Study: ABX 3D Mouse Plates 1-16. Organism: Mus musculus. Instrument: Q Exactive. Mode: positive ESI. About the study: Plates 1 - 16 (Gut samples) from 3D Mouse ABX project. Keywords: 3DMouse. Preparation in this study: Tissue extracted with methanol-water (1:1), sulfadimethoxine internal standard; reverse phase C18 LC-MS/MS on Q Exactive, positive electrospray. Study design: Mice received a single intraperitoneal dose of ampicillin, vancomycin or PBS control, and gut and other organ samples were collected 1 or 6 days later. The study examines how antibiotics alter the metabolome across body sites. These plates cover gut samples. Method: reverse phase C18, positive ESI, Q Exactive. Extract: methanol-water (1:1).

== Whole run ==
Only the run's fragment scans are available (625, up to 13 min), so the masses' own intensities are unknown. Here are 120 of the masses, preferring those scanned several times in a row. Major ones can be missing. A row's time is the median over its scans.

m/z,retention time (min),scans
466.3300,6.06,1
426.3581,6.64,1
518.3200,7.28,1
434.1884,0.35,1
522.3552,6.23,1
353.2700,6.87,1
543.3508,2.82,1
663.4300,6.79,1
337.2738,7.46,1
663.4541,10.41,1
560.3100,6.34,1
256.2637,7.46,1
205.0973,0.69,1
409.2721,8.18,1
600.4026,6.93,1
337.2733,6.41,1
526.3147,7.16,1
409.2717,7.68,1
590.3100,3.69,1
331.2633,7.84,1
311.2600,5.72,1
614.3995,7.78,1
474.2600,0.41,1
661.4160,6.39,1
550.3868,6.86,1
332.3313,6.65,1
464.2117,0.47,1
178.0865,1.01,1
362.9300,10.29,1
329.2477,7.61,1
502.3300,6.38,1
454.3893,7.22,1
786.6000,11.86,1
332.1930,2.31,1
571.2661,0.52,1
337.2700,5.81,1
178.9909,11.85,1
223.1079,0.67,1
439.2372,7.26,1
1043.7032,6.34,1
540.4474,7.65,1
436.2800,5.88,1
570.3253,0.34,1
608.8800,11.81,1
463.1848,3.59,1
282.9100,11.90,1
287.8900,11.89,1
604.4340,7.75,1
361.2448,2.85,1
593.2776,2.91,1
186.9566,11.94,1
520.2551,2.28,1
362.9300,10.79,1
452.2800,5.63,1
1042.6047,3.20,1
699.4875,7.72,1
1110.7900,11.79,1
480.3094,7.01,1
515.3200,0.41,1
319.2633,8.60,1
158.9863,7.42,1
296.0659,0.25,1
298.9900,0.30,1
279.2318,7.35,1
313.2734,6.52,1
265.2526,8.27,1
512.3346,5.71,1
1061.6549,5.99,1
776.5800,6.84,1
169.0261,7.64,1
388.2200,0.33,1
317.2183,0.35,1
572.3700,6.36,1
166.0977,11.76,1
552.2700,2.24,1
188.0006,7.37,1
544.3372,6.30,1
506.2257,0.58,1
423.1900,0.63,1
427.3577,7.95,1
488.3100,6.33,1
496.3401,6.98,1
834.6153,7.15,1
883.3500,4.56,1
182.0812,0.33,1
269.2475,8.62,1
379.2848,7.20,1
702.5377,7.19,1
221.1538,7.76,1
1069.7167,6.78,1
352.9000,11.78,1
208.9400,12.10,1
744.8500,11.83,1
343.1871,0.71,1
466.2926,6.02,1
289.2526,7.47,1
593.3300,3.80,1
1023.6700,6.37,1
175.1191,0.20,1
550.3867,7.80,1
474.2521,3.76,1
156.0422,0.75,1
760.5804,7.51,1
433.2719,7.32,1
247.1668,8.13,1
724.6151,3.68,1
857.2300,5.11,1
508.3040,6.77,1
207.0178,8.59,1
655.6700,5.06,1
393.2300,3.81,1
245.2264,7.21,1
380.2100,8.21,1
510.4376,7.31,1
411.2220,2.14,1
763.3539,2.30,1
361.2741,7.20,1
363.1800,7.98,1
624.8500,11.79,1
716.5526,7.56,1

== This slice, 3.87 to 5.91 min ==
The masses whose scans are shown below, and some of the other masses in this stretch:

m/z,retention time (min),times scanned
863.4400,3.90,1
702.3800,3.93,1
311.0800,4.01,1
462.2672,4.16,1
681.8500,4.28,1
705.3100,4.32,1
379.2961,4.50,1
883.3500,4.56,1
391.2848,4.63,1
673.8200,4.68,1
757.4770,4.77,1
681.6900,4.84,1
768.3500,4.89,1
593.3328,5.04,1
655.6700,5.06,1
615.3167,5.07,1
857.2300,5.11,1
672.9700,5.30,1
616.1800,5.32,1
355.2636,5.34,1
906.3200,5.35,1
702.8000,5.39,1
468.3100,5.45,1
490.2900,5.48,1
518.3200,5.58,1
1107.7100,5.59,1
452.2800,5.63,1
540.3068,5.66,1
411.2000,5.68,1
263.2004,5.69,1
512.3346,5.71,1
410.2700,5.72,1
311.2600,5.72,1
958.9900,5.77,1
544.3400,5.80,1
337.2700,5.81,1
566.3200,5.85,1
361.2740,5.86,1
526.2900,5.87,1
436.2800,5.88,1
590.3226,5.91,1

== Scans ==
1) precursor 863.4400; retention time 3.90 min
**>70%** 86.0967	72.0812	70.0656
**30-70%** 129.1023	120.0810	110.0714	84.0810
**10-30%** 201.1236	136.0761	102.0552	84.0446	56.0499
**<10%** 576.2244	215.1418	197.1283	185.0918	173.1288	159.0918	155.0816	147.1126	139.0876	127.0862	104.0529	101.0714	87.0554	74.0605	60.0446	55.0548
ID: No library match. Formula: undetermined. Low-mass fragments fit 173.1288 C8H17N2O2+, 159.0918 C10H11N2+, 155.0816 C7H11N2O2+, 136.0761 C8H10NO+, 129.1023 C6H13N2O+, 120.0810 C8H10N+, 110.0714 C5H8N3+, 102.0552 C4H8NO2+, 86.0967 C5H12N+, 84.0810 C5H10N+, 84.0446 C4H6NO+, 74.0605 C3H8NO+, 72.0812 C4H10N+, 70.0656 C4H8N+, 56.0499 C3H6N+. Often a marker: 136.0761 (tyrosine immonium), 120.0810 (phenylalanine immonium), 110.0714 (histidine immonium); isomers are possible.

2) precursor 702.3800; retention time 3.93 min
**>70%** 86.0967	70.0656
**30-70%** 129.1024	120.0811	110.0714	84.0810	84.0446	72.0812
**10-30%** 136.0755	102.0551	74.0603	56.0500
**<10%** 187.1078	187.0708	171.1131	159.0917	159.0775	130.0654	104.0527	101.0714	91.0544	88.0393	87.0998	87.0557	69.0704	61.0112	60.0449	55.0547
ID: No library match. Formula: undetermined. Low-mass fragments fit 129.1024 C6H13N2O+, 120.0811 C8H10N+, 110.0714 C5H8N3+, 102.0551 C4H8NO2+, 88.0393 C3H6NO2+, 86.0967 C5H12N+, 84.0810 C5H10N+, 84.0446 C4H6NO+, 74.0603 C3H8NO+, 72.0812 C4H10N+, 70.0656 C4H8N+, 60.0449 C2H6NO+, 56.0500 C3H6N+, 55.0547 C4H7+. Often a marker: 120.0811 (phenylalanine immonium), 110.0714 (histidine immonium), 86.0967 (leucine or isoleucine immonium); isomers are possible.

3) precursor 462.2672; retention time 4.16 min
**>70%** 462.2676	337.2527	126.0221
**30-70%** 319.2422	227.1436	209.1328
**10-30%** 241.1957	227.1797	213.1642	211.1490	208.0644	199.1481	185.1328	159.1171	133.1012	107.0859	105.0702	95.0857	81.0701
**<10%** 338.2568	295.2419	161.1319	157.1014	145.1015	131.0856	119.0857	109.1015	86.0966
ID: Tentative composition C26H40NO4S+. (p = 0.64).
Annotated peaks: 462.2676 C26H40NO4S+ precursor; 337.2527 C24H33O+; 319.2422 C24H31+; 295.2419 C22H31+; 241.1957 C18H25+; 227.1797 C17H23+; 227.1436 C16H19O+; 213.1642 C16H21+; 211.1490 C16H19+; 209.1328 C16H17+; 208.0644 C7H14NO4S+; 199.1481 C15H19+; 185.1328 C14H17+; 161.1319 C12H17+; 159.1171 C12H15+; 157.1014 C12H13+; 145.1015 C11H13+; 133.1012 C10H13+; 131.0856 C10H11+; 126.0221 C2H8NO3S+; 119.0857 C9H11+; 109.1015 C8H13+; 107.0859 C8H11+; 105.0702 C8H9+; 95.0857 C7H11+; 86.0966 C5H12N+; 81.0701 C6H9+

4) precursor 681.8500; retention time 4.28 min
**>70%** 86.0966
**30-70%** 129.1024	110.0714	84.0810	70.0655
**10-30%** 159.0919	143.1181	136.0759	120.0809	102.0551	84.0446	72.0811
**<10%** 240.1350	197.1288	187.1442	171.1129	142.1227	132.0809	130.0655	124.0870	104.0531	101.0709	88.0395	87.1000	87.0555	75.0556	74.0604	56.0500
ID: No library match. Formula: undetermined. Low-mass fragments fit 159.0919 C10H11N2+, 143.1181 C7H15N2O+, 136.0759 C8H10NO+, 130.0655 C9H8N+, 129.1024 C6H13N2O+, 124.0870 C6H10N3+, 120.0809 C8H10N+, 110.0714 C5H8N3+, 102.0551 C4H8NO2+, 101.0709 C4H9N2O+, 87.0555 C3H7N2O+, 86.0966 C5H12N+, 84.0810 C5H10N+, 84.0446 C4H6NO+, 75.0556 C2H7N2O+, 74.0604 C3H8NO+, 72.0811 C4H10N+, 70.0655 C4H8N+, 56.0500 C3H6N+. Often a marker: 159.0919 (tryptophan immonium), 136.0759 (tyrosine immonium), 120.0809 (phenylalanine immonium); isomers are possible.

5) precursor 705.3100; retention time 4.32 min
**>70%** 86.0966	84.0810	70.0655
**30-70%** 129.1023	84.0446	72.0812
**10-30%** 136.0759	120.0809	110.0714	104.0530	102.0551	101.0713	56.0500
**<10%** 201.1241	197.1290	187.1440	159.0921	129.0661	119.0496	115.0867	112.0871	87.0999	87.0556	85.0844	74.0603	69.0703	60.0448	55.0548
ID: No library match. Formula: undetermined. Low-mass fragments fit 159.0921 C10H11N2+, 136.0759 C8H10NO+, 129.1023 C6H13N2O+, 129.0661 C5H9N2O2+, 120.0809 C8H10N+, 110.0714 C5H8N3+, 102.0551 C4H8NO2+, 101.0713 C4H9N2O+, 87.0556 C3H7N2O+, 86.0966 C5H12N+, 84.0810 C5H10N+, 84.0446 C4H6NO+, 74.0603 C3H8NO+, 72.0812 C4H10N+, 70.0655 C4H8N+, 69.0703 C5H9+, 60.0448 C2H6NO+, 56.0500 C3H6N+, 55.0548 C4H7+. Often a marker: 136.0759 (tyrosine immonium), 120.0809 (phenylalanine immonium), 110.0714 (histidine immonium); isomers are possible.

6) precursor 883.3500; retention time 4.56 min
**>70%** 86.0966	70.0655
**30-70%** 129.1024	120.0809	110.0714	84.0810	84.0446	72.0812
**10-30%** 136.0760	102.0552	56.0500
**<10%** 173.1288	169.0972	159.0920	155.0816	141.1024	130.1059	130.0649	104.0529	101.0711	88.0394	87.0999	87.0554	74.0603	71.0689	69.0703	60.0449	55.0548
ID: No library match. Formula: undetermined. Low-mass fragments fit 159.0920 C10H11N2+, 141.1024 C7H13N2O+, 136.0760 C8H10NO+, 130.0649 C9H8N+, 129.1024 C6H13N2O+, 120.0809 C8H10N+, 110.0714 C5H8N3+, 102.0552 C4H8NO2+, 101.0711 C4H9N2O+, 87.0554 C3H7N2O+, 86.0966 C5H12N+, 84.0810 C5H10N+, 84.0446 C4H6NO+, 74.0603 C3H8NO+, 72.0812 C4H10N+, 70.0655 C4H8N+, 69.0703 C5H9+, 60.0449 C2H6NO+, 56.0500 C3H6N+, 55.0548 C4H7+. Often a marker: 136.0760 (tyrosine immonium), 120.0809 (phenylalanine immonium), 110.0714 (histidine immonium); isomers are possible.

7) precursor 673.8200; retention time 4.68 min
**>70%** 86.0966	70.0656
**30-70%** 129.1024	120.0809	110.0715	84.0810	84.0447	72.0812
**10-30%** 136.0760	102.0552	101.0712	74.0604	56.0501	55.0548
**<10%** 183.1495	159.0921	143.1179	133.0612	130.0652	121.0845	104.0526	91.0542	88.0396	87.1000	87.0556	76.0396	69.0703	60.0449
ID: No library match. Formula: undetermined. Low-mass fragments fit 159.0921 C10H11N2+, 143.1179 C7H15N2O+, 136.0760 C8H10NO+, 130.0652 C9H8N+, 129.1024 C6H13N2O+, 120.0809 C8H10N+, 110.0715 C5H8N3+, 102.0552 C4H8NO2+, 101.0712 C4H9N2O+, 91.0542 C7H7+, 88.0396 C3H6NO2+, 87.0556 C3H7N2O+, 86.0966 C5H12N+, 84.0810 C5H10N+, 84.0447 C4H6NO+, 76.0396 C2H6NO2+, 74.0604 C3H8NO+, 72.0812 C4H10N+, 70.0656 C4H8N+, 69.0703 C5H9+, 60.0449 C2H6NO+, 56.0501 C3H6N+, 55.0548 C4H7+. Often a marker: 136.0760 (tyrosine immonium), 120.0809 (phenylalanine immonium), 110.0715 (histidine immonium); isomers are possible.

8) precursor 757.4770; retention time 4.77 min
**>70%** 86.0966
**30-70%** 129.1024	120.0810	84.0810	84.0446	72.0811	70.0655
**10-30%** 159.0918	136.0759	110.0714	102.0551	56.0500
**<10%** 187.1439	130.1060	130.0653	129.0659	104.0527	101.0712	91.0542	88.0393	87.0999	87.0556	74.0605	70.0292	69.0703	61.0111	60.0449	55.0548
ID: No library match. Formula: undetermined. Low-mass fragments fit 159.0918 C10H11N2+, 136.0759 C8H10NO+, 129.1024 C6H13N2O+, 120.0810 C8H10N+, 110.0714 C5H8N3+, 102.0551 C4H8NO2+, 101.0712 C4H9N2O+, 91.0542 C7H7+, 88.0393 C3H6NO2+, 87.0556 C3H7N2O+, 86.0966 C5H12N+, 84.0810 C5H10N+, 84.0446 C4H6NO+, 74.0605 C3H8NO+, 72.0811 C4H10N+, 70.0655 C4H8N+, 69.0703 C5H9+, 60.0449 C2H6NO+, 56.0500 C3H6N+, 55.0548 C4H7+. Often a marker: 136.0759 (tyrosine immonium), 120.0810 (phenylalanine immonium), 110.0714 (histidine immonium); isomers are possible.

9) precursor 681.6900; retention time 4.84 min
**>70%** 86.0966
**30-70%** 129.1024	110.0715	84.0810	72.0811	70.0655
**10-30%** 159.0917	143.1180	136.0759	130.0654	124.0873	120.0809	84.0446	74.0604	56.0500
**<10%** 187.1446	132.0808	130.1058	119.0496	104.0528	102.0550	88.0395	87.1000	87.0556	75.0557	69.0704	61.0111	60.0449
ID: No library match. Formula candidates: C43H89N2O3+ 0.13. Low-mass fragments fit 159.0917 C10H11N2+, 143.1180 C7H15N2O+, 136.0759 C8H10NO+, 130.0654 C9H8N+, 129.1024 C6H13N2O+, 124.0873 C6H10N3+, 120.0809 C8H10N+, 110.0715 C5H8N3+, 102.0550 C4H8NO2+, 87.0556 C3H7N2O+, 86.0966 C5H12N+, 84.0810 C5H10N+, 84.0446 C4H6NO+, 75.0557 C2H7N2O+, 74.0604 C3H8NO+, 72.0811 C4H10N+, 70.0655 C4H8N+, 56.0500 C3H6N+. Often a marker: 159.0917 (tryptophan immonium), 136.0759 (tyrosine immonium), 120.0809 (phenylalanine immonium); isomers are possible.

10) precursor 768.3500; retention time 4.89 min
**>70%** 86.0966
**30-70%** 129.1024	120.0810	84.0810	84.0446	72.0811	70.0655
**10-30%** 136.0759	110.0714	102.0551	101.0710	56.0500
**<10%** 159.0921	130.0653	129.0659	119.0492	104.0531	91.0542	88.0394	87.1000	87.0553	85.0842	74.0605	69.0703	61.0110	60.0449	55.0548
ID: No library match. Formula: undetermined. Low-mass fragments fit 159.0921 C10H11N2+, 136.0759 C8H10NO+, 129.1024 C6H13N2O+, 120.0810 C8H10N+, 110.0714 C5H8N3+, 102.0551 C4H8NO2+, 101.0710 C4H9N2O+, 91.0542 C7H7+, 87.0553 C3H7N2O+, 86.0966 C5H12N+, 84.0810 C5H10N+, 84.0446 C4H6NO+, 74.0605 C3H8NO+, 72.0811 C4H10N+, 70.0655 C4H8N+, 69.0703 C5H9+, 60.0449 C2H6NO+, 56.0500 C3H6N+, 55.0548 C4H7+. Often a marker: 136.0759 (tyrosine immonium), 120.0810 (phenylalanine immonium), 110.0714 (histidine immonium); isomers are possible.

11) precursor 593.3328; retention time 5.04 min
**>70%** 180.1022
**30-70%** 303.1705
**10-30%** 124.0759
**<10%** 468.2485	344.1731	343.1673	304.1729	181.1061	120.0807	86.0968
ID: Likely Urobilinogen, CCC1=C(C)C(Cc2[nH]c(Cc3[nH]c(CC4NC(=O)C(C)=C4CC)c(C)c3CCC(=O)O)c(CCC(=O)O)c2C)NC1=O (C33H44N4O6, [M+H]+). (p = 0.70).
Candidates for C33H44N4O6 [M+H]+, with the chance of each: Urobilinogen, CCC1=C(C)C(Cc2[nH]c(Cc3[nH]c(CC4NC(=O)C(C)=C4CC)c(C)c3CCC(=O)O)c(CCC(=O)O)c2C)NC1=O: 0.70; CCC1=C(C)C(Cc2[nH]c(Cc3[nH]c(CC4NC(=O)C(CC)=C4C)c(C)c3CCC(=O)O)c(CCC(=O)O)c2C)NC1=O: 0.06; none of these: 0.24
Annotated peaks: 468.2485 C26H34N3O5+; 343.1673 C19H23N2O4+; 303.1705 C17H23N2O3+; 180.1022 C10H14NO2+; 124.0759 C7H10NO+

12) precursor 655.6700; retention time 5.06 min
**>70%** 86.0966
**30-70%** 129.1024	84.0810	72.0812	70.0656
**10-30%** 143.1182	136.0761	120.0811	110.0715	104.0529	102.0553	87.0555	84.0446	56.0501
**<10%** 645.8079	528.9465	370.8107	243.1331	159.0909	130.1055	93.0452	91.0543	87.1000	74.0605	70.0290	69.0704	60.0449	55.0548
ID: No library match. Formula candidates: C41H87N2O3+ 0.34. Low-mass fragments fit 143.1182 C7H15N2O+, 136.0761 C8H10NO+, 129.1024 C6H13N2O+, 120.0811 C8H10N+, 110.0715 C5H8N3+, 102.0553 C4H8NO2+, 87.0555 C3H7N2O+, 86.0966 C5H12N+, 84.0810 C5H10N+, 84.0446 C4H6NO+, 72.0812 C4H10N+, 70.0656 C4H8N+, 69.0704 C5H9+, 56.0501 C3H6N+. Often a marker: 136.0761 (tyrosine immonium), 120.0811 (phenylalanine immonium), 110.0715 (histidine immonium); isomers are possible.

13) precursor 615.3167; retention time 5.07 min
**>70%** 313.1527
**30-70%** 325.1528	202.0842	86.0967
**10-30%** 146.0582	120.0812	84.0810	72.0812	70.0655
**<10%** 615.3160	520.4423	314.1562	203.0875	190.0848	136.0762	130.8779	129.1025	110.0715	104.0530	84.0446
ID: Comes out with scan 11, and the two masses fit one molecule, C33H44N4O6, as [M+H]+ there and [M+Na]+ here. [M+Na]+ of C33H44N4O6; best candidate, uncertain: Urobilinogen, CCC1=C(C)C(Cc2[nH]c(Cc3[nH]c(CC4NC(=O)C(C)=C4CC)c(C)c3CCC(=O)O)c(CCC(=O)O)c2C)NC1=O. (p = 0.55). Likely class: Tetrapyrroles and derivatives.
Candidates for C33H44N4O6 [M+Na]+, with the chance of each: Urobilinogen, CCC1=C(C)C(Cc2[nH]c(Cc3[nH]c(CC4NC(=O)C(C)=C4CC)c(C)c3CCC(=O)O)c(CCC(=O)O)c2C)NC1=O: 0.55; CCC1=C(C)C(Cc2[nH]c(Cc3[nH]c(CC4NC(=O)C(CC)=C4C)c(C)c3CCC(=O)O)c(CCC(=O)O)c2C)NC1=O: 0.10; none of these: 0.35
Annotated peaks: 615.3160 C33H44N4NaO6+ precursor; 325.1528 C17H22N2NaO3+; 313.1527 C16H22N2NaO3+; 202.0842 C10H13NNaO2+; 146.0582 C7H9NNaO+; 136.0762 C8H10NO+; 129.1025 C6H13N2O+; 120.0812 C8H10N+; 110.0715 C5H8N3+; 86.0967 C5H12N+; 84.0810 C5H10N+; 84.0446 C4H6NO+; 72.0812 C4H10N+; 70.0655 C4H8N+

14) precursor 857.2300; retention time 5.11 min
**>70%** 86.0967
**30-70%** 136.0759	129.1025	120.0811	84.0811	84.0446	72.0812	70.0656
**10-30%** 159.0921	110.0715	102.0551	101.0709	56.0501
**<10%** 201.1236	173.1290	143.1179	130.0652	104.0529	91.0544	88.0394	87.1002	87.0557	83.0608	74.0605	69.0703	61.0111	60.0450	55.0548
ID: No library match. Formula: undetermined. Low-mass fragments fit 159.0921 C10H11N2+, 136.0759 C8H10NO+, 129.1025 C6H13N2O+, 120.0811 C8H10N+, 110.0715 C5H8N3+, 102.0551 C4H8NO2+, 101.0709 C4H9N2O+, 91.0544 C7H7+, 87.0557 C3H7N2O+, 86.0967 C5H12N+, 84.0811 C5H10N+, 84.0446 C4H6NO+, 74.0605 C3H8NO+, 72.0812 C4H10N+, 70.0656 C4H8N+, 69.0703 C5H9+, 56.0501 C3H6N+, 55.0548 C4H7+. Often a marker: 136.0759 (tyrosine immonium), 120.0811 (phenylalanine immonium), 110.0715 (histidine immonium); isomers are possible.

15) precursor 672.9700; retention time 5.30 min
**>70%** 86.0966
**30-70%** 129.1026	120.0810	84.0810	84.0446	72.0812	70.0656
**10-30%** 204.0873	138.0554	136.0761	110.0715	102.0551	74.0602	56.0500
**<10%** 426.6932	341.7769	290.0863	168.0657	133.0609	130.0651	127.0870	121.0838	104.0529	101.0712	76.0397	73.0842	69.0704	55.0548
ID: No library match. Formula: undetermined. Low-mass fragments fit 168.0657 C8H10NO3+, 138.0554 C7H8NO2+, 136.0761 C8H10NO+, 129.1026 C6H13N2O+, 120.0810 C8H10N+, 110.0715 C5H8N3+, 102.0551 C4H8NO2+, 86.0966 C5H12N+, 84.0810 C5H10N+, 84.0446 C4H6NO+, 76.0397 C2H6NO2+, 74.0602 C3H8NO+, 72.0812 C4H10N+, 70.0656 C4H8N+, 69.0704 C5H9+, 56.0500 C3H6N+. Often a marker: 136.0761 (tyrosine immonium), 120.0810 (phenylalanine immonium), 110.0715 (histidine immonium); isomers are possible.

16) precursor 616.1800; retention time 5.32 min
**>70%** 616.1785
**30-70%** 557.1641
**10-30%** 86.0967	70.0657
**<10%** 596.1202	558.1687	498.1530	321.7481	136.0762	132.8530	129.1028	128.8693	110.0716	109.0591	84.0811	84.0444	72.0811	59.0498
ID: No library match. Formula: undetermined. Low-mass fragments fit 129.1028 C6H13N2O+, 110.0716 C5H8N3+, 86.0967 C5H12N+, 84.0811 C5H10N+, 72.0811 C4H10N+, 70.0657 C4H8N+. Often a marker: 86.0967 (leucine or isoleucine immonium), 84.0811 (lysine or pipecolate immonium), 70.0657 (proline immonium); isomers are possible.

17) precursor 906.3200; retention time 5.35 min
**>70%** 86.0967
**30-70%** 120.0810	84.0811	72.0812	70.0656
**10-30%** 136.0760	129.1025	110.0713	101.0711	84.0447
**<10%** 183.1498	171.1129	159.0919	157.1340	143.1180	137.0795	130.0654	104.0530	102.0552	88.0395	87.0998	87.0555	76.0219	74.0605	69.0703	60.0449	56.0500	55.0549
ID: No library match. Formula: undetermined. Low-mass fragments fit 171.1129 C8H15N2O2+, 136.0760 C8H10NO+, 129.1025 C6H13N2O+, 120.0810 C8H10N+, 110.0713 C5H8N3+, 102.0552 C4H8NO2+, 101.0711 C4H9N2O+, 87.0555 C3H7N2O+, 86.0967 C5H12N+, 84.0811 C5H10N+, 84.0447 C4H6NO+, 74.0605 C3H8NO+, 72.0812 C4H10N+, 70.0656 C4H8N+, 56.0500 C3H6N+, 55.0549 C4H7+. Often a marker: 136.0760 (tyrosine immonium), 120.0810 (phenylalanine immonium), 110.0713 (histidine immonium); isomers are possible.

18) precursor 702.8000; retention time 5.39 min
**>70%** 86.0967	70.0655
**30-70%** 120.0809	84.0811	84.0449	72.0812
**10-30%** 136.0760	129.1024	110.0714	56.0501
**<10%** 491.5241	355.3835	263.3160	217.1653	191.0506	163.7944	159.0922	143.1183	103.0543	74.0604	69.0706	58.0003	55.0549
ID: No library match. Formula: undetermined. Low-mass fragments fit 143.1183 C7H15N2O+, 136.0760 C8H10NO+, 129.1024 C6H13N2O+, 120.0809 C8H10N+, 110.0714 C5H8N3+, 103.0543 C8H7+, 86.0967 C5H12N+, 84.0811 C5H10N+, 84.0449 C4H6NO+, 74.0604 C3H8NO+, 72.0812 C4H10N+, 70.0655 C4H8N+, 69.0706 C5H9+, 56.0501 C3H6N+, 55.0549 C4H7+. Often a marker: 136.0760 (tyrosine immonium), 120.0809 (phenylalanine immonium), 110.0714 (histidine immonium); isomers are possible.

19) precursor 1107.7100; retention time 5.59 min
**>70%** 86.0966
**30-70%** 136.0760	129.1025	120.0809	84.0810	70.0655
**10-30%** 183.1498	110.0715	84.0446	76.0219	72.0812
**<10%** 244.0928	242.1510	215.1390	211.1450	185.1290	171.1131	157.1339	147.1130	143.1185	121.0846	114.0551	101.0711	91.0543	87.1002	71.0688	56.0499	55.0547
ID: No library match. Formula: undetermined. Low-mass fragments fit 171.1131 C8H15N2O2+, 157.1339 C8H17N2O+, 136.0760 C8H10NO+, 129.1025 C6H13N2O+, 120.0809 C8H10N+, 110.0715 C5H8N3+, 101.0711 C4H9N2O+, 86.0966 C5H12N+, 84.0810 C5H10N+, 84.0446 C4H6NO+, 72.0812 C4H10N+, 70.0655 C4H8N+. Often a marker: 136.0760 (tyrosine immonium), 120.0809 (phenylalanine immonium), 110.0715 (histidine immonium); isomers are possible.

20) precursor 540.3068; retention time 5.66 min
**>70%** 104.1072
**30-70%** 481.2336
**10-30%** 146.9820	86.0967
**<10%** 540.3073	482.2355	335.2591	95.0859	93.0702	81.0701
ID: Ion C26H48NNaO7P+, likely [M+Na]+ of C26H48NO7P; structure open. (p = 0.99).
Annotated peaks: 540.3073 C26H48NNaO7P+ precursor; 481.2336 C23H39NaO7P+ loss of C3H9N; 146.9820 C2H5NaO4P+; 104.1072 C5H14NO+; 86.0967 C5H12N+

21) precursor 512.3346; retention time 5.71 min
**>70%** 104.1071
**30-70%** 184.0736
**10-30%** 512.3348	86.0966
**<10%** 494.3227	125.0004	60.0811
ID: Tentatively the lipid LPC 16:0;O (C24H50NO8P, [M+H]+). (p = 0.99).
Annotated peaks: 512.3348 C24H51NO8P+ precursor; 184.0736 C5H15NO4P+; 104.1071 C5H14NO+; 86.0966 C5H12N+

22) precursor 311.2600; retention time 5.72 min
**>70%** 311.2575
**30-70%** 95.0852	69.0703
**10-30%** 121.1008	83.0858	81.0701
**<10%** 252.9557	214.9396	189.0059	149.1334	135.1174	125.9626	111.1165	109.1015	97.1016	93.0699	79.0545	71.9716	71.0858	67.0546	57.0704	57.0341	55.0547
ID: Tentative composition C19H35O3+. (p = 0.80).
Annotated peaks: 311.2575 C19H35O3+ precursor; 149.1334 C11H17+; 135.1174 C10H15+; 121.1008 C9H13+; 111.1165 C8H15+; 109.1015 C8H13+; 97.1016 C7H13+; 95.0852 C7H11+; 93.0699 C7H9+; 83.0858 C6H11+; 81.0701 C6H9+; 79.0545 C6H7+; 71.0858 C5H11+; 69.0703 C5H9+; 67.0546 C5H7+; 57.0704 C4H9+; 57.0341 C3H5O+; 55.0547 C4H7+

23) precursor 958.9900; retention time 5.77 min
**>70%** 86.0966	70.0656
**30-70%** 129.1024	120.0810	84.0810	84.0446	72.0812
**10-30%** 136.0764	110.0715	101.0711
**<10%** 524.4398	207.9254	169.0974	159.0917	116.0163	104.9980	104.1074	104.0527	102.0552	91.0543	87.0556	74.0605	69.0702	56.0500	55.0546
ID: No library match. Formula: undetermined. Low-mass fragments fit 169.0974 C8H13N2O2+, 159.0917 C10H11N2+, 136.0764 C8H10NO+, 129.1024 C6H13N2O+, 120.0810 C8H10N+, 110.0715 C5H8N3+, 104.1074 C5H14NO+, 102.0552 C4H8NO2+, 101.0711 C4H9N2O+, 86.0966 C5H12N+, 84.0810 C5H10N+, 84.0446 C4H6NO+, 74.0605 C3H8NO+, 72.0812 C4H10N+, 70.0656 C4H8N+, 69.0702 C5H9+, 56.0500 C3H6N+, 55.0546 C4H7+. Often a marker: 136.0764 (tyrosine immonium), 120.0810 (phenylalanine immonium), 110.0715 (histidine immonium); isomers are possible.

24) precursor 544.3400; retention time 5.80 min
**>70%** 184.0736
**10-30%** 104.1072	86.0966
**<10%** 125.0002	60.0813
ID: Fragments are those of a lysophosphatidylcholine. Mass fits LPC 20:4, C28H50NO7P, as [M+H]+.
Annotated peaks: 184.0736 C5H15NO4P+; 125.0002 C2H6O4P+; 104.1072 C5H14NO+; 86.0966 C5H12N+

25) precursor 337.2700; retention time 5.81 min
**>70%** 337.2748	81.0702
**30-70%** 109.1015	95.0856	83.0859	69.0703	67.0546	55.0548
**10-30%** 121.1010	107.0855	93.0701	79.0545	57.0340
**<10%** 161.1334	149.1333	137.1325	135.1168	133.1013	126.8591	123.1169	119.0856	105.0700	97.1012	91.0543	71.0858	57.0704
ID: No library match. Formula candidates: C16H37N2O5+ 0.12. Low-mass fragments fit 149.1333 C11H17+, 137.1325 C10H17+, 135.1168 C10H15+, 133.1013 C10H13+, 123.1169 C9H15+, 121.1010 C9H13+, 119.0856 C9H11+, 109.1015 C8H13+, 107.0855 C8H11+, 105.0700 C8H9+, 97.1012 C7H13+, 95.0856 C7H11+, 93.0701 C7H9+, 91.0543 C7H7+, 83.0859 C6H11+, 81.0702 C6H9+, 79.0545 C6H7+, 71.0858 C5H11+, 69.0703 C5H9+, 67.0546 C5H7+, 57.0704 C4H9+, 57.0340 C3H5O+, 55.0548 C4H7+.

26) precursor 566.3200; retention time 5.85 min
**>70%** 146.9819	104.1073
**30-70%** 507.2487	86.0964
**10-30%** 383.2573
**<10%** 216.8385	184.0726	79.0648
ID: Elutes with scan 24, and the two masses fit one molecule, C28H50NO7P, as [M+H]+ there and [M+Na]+ here. Likely the lipid LPC 20:4 (C28H50NO7P, [M+Na]+). (p = 0.85).
Annotated peaks: 507.2487 C25H41NaO7P+ loss of C3H9N; 146.9819 C2H5NaO4P+; 104.1073 C5H14NO+; 86.0964 C5H12N+

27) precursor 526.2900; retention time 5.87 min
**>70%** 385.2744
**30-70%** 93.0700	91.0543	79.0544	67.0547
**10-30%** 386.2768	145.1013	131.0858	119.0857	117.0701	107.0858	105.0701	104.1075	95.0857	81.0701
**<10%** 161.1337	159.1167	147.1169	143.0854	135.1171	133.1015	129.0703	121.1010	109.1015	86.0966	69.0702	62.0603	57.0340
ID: Likely the lipid LPE 22:6 (C27H44NO7P, [M+H]+). (p = 0.87).
Annotated peaks: 385.2744 C25H37O3+; 159.1167 C12H15+; 145.1013 C11H13+; 133.1015 C10H13+; 131.0858 C10H11+; 121.1010 C9H13+; 119.0857 C9H11+; 117.0701 C9H9+; 109.1015 C8H13+; 107.0858 C8H11+; 105.0701 C8H9+; 104.1075 C5H14NO+; 95.0857 C7H11+; 93.0700 C7H9+; 91.0543 C7H7+; 86.0966 C5H12N+; 81.0701 C6H9+; 79.0544 C6H7+; 69.0702 C5H9+; 67.0547 C5H7+; 57.0340 C3H5O+

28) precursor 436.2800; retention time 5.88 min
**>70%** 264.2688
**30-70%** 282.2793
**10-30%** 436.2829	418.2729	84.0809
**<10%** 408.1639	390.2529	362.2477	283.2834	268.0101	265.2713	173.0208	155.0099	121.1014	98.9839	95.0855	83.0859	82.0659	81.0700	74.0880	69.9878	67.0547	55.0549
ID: Tentatively the lipid LPE O-16:2 (C21H42NO6P, [M+H]+). (p = 0.69).
Annotated peaks: 436.2829 C21H43NO6P+ precursor; 418.2729 C21H41NO5P+ loss of H2O; 282.2793 C18H36NO+; 264.2688 C18H34N+; 95.0855 C7H11+; 84.0809 C5H10N+; 81.0700 C6H9+; 67.0547 C5H7+

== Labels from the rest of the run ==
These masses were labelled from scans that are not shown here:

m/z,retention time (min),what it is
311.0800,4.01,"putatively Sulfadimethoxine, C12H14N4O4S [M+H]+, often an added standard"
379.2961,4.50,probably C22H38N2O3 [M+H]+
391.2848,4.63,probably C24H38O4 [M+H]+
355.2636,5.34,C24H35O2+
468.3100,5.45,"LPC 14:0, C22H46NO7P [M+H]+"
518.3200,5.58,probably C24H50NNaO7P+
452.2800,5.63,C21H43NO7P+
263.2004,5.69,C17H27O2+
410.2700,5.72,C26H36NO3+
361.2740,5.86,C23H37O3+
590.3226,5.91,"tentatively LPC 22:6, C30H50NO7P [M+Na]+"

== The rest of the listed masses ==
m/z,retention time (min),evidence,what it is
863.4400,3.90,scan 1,unknown
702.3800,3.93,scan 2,unknown
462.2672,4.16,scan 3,tentatively C26H40NO4S+
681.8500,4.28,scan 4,unknown
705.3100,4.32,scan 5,unknown
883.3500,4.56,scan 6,unknown
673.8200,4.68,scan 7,unknown
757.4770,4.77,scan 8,unknown
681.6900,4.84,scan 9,unknown
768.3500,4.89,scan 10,unknown
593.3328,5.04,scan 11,"likely Urobilinogen, C33H44N4O6 [M+H]+"
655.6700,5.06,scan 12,unknown
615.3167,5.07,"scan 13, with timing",probably [M+Na]+ of the molecule that gives 593.3328 (likely Urobilinogen)
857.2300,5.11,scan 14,unknown
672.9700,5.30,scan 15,unknown
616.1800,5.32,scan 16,unknown
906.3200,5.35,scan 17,unknown
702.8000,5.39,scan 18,unknown
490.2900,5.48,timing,probably [M+Na]+ of the molecule that gives 468.3100 (LPC 14:0)
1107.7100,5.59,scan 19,unknown
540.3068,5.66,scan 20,probably C26H48NO7P [M+Na]+
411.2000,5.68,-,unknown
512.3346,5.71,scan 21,"tentatively LPC 16:0;O, C24H50NO8P [M+H]+"
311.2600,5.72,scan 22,tentatively C19H35O3+
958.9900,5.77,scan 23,unknown
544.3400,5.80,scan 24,"LPC 20:4, C28H50NO7P [M+H]+"
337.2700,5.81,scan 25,unknown
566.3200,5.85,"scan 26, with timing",probably [M+Na]+ of the molecule that gives 544.3400 (LPC 20:4)
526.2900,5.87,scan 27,"likely LPE 22:6, C27H44NO7P [M+H]+"
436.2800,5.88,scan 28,"tentatively LPE O-16:2, C21H42NO6P [M+H]+"

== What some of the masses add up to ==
- At 5.04 min, 2 masses probably come from one molecule, likely Urobilinogen (C33H44N4O6): 593.3328 [M+H]+ and 615.3167 [M+Na]+.
- At 5.45 min, 2 masses probably come from one molecule, LPC 14:0 (C22H46NO7P): 468.3100 [M+H]+ and 490.2900 [M+Na]+.
- At 5.80 min, 2 masses probably come from one molecule, LPC 20:4 (C28H50NO7P): 544.3400 [M+H]+ and 566.3200 [M+Na]+.